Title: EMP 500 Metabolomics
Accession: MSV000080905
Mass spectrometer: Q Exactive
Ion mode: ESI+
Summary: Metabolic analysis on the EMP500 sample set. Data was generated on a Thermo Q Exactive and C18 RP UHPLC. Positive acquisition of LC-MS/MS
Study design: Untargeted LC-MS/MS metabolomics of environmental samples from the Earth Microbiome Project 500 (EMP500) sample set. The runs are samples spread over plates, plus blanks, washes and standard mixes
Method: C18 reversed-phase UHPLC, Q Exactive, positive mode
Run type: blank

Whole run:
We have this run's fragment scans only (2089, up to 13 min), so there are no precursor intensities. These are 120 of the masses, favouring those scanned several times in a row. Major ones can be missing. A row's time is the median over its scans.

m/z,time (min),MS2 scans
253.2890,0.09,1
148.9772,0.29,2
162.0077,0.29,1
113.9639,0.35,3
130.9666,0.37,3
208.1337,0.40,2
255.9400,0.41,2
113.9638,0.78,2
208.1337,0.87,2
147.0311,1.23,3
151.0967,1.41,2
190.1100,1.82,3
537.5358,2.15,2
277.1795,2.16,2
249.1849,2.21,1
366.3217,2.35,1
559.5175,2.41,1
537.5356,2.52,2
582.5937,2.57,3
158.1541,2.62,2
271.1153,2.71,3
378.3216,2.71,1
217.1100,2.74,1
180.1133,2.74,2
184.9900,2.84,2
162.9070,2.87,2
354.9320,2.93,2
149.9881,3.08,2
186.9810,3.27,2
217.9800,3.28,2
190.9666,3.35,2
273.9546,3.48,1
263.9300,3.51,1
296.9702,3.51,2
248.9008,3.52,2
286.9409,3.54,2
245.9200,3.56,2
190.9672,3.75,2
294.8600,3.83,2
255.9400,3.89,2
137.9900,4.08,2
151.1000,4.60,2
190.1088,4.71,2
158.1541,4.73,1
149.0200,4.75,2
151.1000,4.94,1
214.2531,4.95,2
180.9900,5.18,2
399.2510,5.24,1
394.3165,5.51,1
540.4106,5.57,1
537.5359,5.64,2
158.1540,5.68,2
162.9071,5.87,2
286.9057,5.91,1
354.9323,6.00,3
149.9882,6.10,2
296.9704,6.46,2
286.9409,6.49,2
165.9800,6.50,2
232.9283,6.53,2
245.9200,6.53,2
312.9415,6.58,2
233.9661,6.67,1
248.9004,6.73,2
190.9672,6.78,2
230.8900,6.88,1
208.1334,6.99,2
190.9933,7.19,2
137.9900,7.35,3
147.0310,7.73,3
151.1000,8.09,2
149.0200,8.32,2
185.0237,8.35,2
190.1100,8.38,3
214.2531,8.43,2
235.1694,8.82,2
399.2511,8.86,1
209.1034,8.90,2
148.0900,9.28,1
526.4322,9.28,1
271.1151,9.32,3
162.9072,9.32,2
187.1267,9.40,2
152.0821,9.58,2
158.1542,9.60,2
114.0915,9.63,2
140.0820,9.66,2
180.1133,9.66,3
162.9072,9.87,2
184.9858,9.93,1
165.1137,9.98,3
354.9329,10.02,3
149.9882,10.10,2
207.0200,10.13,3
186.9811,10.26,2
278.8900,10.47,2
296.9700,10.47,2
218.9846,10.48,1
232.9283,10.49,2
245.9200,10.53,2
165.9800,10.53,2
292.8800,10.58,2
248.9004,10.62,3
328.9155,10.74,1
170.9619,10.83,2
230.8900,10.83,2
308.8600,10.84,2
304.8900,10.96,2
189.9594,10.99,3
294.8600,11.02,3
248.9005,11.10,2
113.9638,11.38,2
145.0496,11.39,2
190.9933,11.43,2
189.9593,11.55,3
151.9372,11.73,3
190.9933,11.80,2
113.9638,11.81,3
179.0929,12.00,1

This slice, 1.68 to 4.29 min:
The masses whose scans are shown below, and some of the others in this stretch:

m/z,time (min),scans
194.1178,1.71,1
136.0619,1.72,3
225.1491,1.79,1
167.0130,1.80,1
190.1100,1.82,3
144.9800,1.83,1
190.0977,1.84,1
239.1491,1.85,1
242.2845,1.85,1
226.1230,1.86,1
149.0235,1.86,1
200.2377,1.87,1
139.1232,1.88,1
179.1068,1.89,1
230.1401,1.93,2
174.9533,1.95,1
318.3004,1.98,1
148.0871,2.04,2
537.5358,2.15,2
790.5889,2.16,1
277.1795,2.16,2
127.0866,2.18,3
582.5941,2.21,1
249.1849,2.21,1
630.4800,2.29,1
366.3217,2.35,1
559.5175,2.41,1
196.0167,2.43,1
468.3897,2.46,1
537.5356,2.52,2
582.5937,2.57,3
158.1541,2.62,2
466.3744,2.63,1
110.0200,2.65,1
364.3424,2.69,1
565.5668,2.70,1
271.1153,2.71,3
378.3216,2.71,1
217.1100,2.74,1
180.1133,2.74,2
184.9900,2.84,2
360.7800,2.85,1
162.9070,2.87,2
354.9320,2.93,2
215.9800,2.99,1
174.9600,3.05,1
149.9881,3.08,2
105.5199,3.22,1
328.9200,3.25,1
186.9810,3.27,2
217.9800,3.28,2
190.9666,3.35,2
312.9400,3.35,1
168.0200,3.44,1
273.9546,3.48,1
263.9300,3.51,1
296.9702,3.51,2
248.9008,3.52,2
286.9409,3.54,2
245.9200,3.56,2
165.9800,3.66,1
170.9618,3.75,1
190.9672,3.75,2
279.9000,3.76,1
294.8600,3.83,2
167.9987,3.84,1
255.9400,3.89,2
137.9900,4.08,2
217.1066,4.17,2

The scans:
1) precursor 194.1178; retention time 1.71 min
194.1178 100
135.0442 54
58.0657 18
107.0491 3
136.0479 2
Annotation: [M]+ of C11H16NO2; best candidate, uncertain: (4-carboxyphenyl)methyl-trimethylazanium, C[N+](C)(C)Cc1ccc(C(=O)O)cc1.
Possible structures for C11H16NO2 [M]+ (probability): (4-carboxyphenyl)methyl-trimethylazanium, C[N+](C)(C)Cc1ccc(C(=O)O)cc1: 0.58; (3-carboxyphenyl)methyl-trimethylazanium, C[N+](C)(C)Cc1cccc(C(=O)O)c1: 0.06; something else: 0.36
Peak formulas, by exact mass: 58.0657 = C3H8N+ (C8H8O2 lost); 107.0491 = C7H7O+ (C4H9NO lost); 135.0442 = C8H7O2+ (C3H9N lost); 194.1178 = C11H16NO2+ precursor

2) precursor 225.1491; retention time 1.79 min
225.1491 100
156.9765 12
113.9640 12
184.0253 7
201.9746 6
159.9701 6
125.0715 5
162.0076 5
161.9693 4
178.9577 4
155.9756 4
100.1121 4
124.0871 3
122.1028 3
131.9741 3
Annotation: Formula: undetermined. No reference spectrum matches.

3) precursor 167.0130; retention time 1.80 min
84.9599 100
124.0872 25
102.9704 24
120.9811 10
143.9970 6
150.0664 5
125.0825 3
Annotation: Reads as calcium adduct ion (CaC5H7N2O2+).

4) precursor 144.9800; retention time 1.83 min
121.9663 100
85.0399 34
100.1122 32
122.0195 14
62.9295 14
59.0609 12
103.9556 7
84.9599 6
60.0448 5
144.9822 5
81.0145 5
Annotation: Formula: undetermined. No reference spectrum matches.

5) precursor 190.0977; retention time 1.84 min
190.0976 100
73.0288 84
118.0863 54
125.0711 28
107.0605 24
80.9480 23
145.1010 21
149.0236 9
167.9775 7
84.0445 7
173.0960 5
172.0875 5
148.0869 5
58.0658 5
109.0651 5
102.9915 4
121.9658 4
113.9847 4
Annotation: Ion formula C10H12N3O+; adduct and structure open. This scan alone may not settle the call.

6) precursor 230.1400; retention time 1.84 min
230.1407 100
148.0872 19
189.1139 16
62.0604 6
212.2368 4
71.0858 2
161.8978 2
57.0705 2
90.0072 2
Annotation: Ion formula C12H16N5+; adduct and structure open. This scan alone may not settle the call.
Peak formulas, by exact mass: 57.0705 = C4H9+ (C8H7N5 lost); 71.0858 = C5H11+ (C7H5N5 lost); 148.0872 = C8H10N3+ (C4H6N2 lost); 189.1139 = C10H13N4+ (C2H3N lost); 230.1407 = C12H16N5+ precursor

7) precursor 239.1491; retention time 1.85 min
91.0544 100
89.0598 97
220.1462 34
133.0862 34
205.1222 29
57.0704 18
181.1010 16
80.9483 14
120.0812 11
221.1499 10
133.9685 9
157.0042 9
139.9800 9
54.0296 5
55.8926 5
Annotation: Formula: undetermined. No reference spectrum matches.

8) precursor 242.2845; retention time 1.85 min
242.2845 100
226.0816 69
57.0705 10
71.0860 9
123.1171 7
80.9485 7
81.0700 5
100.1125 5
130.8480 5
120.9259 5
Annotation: Ion formula C16H36N+; adduct and structure open.

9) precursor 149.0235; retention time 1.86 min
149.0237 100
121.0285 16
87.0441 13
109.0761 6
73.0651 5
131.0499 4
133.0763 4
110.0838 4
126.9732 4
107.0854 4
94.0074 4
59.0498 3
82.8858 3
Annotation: Best ion formula, uncertain: C8H5O3+.

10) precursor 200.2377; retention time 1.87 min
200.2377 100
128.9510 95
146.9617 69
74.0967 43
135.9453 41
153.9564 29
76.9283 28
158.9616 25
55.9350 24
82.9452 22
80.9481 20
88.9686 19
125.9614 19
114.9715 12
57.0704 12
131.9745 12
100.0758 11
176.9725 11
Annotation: Best ion formula, uncertain: C13H30N+. Some main peaks are unassigned, so the spectrum may be mixed.

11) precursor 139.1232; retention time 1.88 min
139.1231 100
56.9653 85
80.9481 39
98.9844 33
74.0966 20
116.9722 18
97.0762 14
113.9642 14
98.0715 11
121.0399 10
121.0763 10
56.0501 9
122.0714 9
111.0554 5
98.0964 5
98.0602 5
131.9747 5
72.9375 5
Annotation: Best ion formula, uncertain: C8H15N2+. The call may need more than this one scan.

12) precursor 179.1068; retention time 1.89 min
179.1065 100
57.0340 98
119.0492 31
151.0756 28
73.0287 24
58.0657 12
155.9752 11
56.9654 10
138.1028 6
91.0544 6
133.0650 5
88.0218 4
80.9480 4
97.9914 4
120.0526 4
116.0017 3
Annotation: Likely formula C11H14O2 ([M+H]+, ion C11H15O2+).
Peak formulas, by exact mass: 57.0340 = C3H5O+ (C8H10O lost); 73.0287 = C3H5O2+ (C8H10 lost); 91.0544 = C7H7+ (C4H8O2 lost); 119.0492 = C8H7O+ (C3H8O lost); 133.0650 = C9H9O+ (C2H6O lost); 151.0756 = C9H11O2+ (C2H4 lost); 179.1065 = C11H15O2+ precursor

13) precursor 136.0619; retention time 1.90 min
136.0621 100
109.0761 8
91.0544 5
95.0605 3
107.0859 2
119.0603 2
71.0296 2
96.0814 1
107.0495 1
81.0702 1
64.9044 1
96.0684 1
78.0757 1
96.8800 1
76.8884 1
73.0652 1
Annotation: Best ion formula, uncertain: C5H6N5+.

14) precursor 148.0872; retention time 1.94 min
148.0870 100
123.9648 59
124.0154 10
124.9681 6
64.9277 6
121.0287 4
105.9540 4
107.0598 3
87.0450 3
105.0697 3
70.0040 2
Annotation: Best ion formula, uncertain: C8H10N3+. The call may need more than this one scan.

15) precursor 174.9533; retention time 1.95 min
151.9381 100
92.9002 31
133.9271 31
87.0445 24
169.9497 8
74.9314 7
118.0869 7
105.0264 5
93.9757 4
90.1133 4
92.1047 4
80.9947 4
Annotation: Reads as inorganic or metal-containing ion.

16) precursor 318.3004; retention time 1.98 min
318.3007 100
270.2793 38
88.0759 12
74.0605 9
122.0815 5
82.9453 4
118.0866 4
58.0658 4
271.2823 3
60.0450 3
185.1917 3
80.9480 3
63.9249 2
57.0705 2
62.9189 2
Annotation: Tentatively N,N-bis(2-hydroxyethyl)tetradecan-1-amine oxide, CCCCCCCCCCCCCC[N+]([O-])(CCO)CCO or a related isomer (C18H39NO3, [M+H]+). Class: Organonitrogen compounds.
Peak formulas, by exact mass: 57.0705 = C4H9+; 58.0658 = C3H8N+; 60.0450 = C2H6NO+; 74.0605 = C3H8NO+; 88.0759 = C4H10NO+; 118.0866 = C5H12NO2+; 122.0815 = C4H12NO3+ (C14H28 lost); 270.2793 = C17H36NO+ (CH4O2 lost); 318.3007 = C18H40NO3+ precursor

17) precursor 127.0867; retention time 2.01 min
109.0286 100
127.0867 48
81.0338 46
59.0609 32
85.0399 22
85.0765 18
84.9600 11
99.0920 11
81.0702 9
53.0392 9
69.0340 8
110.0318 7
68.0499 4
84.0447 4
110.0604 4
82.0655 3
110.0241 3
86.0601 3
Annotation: Likely formula C6H10N2O ([M+H]+, ion C6H11N2O+).
Possible structures for C6H10N2O [M+H]+ (probability): 2,4-dimethyl-4,5-dihydro-1H-pyrimidin-6-one, CC1=NC(C)CC(=O)N1: 0.31; 2,5-dimethyl-4,5-dihydro-1H-pyrimidin-6-one, CC1=NCC(C)C(=O)N1: 0.12; 2-methyl-1,4,5,6-tetrahydro-1,3-diazepin-7-one, CC1=NCCCC(=O)N1: 0.05; something else: 0.52
Peak formulas, by exact mass: 53.0392 = C4H5+ (C2H6N2O lost); 59.0609 = C2H7N2+ (C4H4O lost); 68.0499 = C4H6N+ (C2H5NO lost); 69.0340 = C4H5O+ (C2H6N2 lost); 81.0338 = C5H5O+ (CH6N2 lost); 85.0399 = C3H5N2O+ (C3H6 lost); 85.0765 = C4H9N2+ (C2H2O lost); 99.0920 = C5H11N2+ (CO lost); 127.0867 = C6H11N2O+ precursor

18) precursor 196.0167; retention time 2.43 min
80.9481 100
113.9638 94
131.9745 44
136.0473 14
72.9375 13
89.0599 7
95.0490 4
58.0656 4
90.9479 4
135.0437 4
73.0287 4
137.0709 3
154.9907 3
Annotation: Reads as inorganic or metal-containing ion.

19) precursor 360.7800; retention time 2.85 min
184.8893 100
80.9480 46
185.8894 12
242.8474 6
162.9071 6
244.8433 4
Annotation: Reads as inorganic or metal-containing ion.

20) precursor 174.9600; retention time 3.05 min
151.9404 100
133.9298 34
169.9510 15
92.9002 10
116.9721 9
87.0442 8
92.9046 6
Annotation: Reads as inorganic or metal-containing ion.

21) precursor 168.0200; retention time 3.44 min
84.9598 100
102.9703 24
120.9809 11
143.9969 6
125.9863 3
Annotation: Reads as inorganic or metal-containing ion.

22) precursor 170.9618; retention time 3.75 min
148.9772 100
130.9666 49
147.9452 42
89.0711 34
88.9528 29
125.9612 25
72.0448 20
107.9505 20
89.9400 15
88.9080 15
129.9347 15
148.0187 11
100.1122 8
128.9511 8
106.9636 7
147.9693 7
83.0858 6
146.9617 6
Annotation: Reads as inorganic or metal-containing ion.

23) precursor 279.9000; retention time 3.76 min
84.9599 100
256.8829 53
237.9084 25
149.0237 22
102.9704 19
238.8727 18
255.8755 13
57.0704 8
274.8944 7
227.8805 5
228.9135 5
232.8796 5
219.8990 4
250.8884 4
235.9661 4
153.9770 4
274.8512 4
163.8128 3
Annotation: Reads as inorganic or metal-containing ion.

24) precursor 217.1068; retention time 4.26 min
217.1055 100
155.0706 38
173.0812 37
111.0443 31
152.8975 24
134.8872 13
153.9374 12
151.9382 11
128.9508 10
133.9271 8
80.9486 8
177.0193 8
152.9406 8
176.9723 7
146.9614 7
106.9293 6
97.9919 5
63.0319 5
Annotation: Best ion formula, uncertain: C9H14N4NaO+. This scan alone may not settle the call.

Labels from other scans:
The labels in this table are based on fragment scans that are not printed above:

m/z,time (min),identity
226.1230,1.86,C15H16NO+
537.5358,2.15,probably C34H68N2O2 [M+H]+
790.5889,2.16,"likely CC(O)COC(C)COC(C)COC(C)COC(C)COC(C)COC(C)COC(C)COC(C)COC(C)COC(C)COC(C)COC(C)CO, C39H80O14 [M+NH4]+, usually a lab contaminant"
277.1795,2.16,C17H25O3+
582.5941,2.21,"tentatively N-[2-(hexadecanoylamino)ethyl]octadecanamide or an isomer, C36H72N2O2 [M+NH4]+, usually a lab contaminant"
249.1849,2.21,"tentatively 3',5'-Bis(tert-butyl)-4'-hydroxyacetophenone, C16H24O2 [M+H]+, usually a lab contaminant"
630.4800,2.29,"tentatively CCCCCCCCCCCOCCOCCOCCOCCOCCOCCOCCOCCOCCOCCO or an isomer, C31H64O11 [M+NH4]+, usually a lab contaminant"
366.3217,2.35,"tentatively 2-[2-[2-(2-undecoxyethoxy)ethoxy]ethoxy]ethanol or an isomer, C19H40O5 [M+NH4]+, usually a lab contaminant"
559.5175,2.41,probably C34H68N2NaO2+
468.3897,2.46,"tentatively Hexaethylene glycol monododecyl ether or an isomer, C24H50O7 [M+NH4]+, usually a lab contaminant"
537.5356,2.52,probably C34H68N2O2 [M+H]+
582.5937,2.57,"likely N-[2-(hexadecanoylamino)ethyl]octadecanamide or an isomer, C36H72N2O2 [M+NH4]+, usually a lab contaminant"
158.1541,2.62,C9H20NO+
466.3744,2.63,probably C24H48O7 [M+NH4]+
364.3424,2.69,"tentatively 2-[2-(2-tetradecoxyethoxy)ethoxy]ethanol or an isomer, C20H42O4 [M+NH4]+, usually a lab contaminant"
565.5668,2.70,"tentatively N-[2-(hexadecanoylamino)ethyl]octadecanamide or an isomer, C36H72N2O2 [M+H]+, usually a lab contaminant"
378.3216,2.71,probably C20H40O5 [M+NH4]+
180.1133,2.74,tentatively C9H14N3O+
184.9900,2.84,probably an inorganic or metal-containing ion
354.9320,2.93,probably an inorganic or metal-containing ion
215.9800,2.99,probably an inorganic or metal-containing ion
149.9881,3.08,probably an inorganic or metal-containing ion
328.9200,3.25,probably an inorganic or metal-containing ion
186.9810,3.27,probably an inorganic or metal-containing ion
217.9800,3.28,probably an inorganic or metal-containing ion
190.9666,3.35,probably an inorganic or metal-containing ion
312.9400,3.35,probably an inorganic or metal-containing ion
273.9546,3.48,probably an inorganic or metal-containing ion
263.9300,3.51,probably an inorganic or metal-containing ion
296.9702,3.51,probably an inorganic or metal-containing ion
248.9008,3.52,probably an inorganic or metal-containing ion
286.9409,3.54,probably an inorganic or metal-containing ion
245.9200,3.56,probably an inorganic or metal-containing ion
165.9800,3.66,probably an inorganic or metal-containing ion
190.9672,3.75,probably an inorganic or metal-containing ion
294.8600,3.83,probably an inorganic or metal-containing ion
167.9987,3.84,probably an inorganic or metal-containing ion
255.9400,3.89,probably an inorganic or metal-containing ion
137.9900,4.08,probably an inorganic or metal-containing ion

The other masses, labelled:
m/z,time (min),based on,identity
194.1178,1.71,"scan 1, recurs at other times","tentatively (4-carboxyphenyl)methyl-trimethylazanium, C11H16NO2 [M]+, usually a lab contaminant (perhaps background, or a peak's tail)"
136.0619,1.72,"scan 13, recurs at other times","tentatively C5H6N5+ (perhaps background, or a peak's tail)"
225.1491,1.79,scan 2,not assigned
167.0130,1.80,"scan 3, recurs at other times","probably a calcium adduct ion (perhaps background, or a peak's tail)"
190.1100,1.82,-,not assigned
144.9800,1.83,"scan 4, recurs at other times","not assigned (perhaps background, or a peak's tail)"
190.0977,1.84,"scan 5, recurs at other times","probably C10H12N3O+ (perhaps background, or a peak's tail)"
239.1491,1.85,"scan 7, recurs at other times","not assigned (perhaps background, or a peak's tail)"
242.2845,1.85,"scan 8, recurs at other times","probably C16H36N+ (perhaps background, or a peak's tail)"
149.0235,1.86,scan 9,tentatively C8H5O3+
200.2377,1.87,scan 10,tentatively C13H30N+ (the spectrum may be mixed)
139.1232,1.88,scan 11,tentatively C8H15N2+
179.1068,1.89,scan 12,probably C11H14O2 [M+H]+
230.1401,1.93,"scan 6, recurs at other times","probably C12H16N5+ (perhaps background, or a peak's tail)"
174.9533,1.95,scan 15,probably an inorganic or metal-containing ion
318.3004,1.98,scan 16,"tentatively N,N-bis(2-hydroxyethyl)tetradecan-1-amine oxide or an isomer, C18H39NO3 [M+H]+, usually a lab contaminant"
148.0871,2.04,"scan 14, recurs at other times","tentatively C8H10N3+ (perhaps background, or a peak's tail)"
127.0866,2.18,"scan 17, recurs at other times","probably C6H10N2O [M+H]+ (perhaps background, or a peak's tail)"
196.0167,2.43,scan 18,probably an inorganic or metal-containing ion
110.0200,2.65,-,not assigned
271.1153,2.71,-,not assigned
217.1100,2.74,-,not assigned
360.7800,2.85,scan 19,probably an inorganic or metal-containing ion
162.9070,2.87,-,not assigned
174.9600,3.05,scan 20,probably an inorganic or metal-containing ion
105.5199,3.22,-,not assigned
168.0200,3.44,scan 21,probably an inorganic or metal-containing ion
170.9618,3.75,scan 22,probably an inorganic or metal-containing ion
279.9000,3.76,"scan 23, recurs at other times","probably an inorganic or metal-containing ion (perhaps background, or a peak's tail)"
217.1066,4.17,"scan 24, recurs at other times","tentatively C9H14N4NaO+ (perhaps background, or a peak's tail)"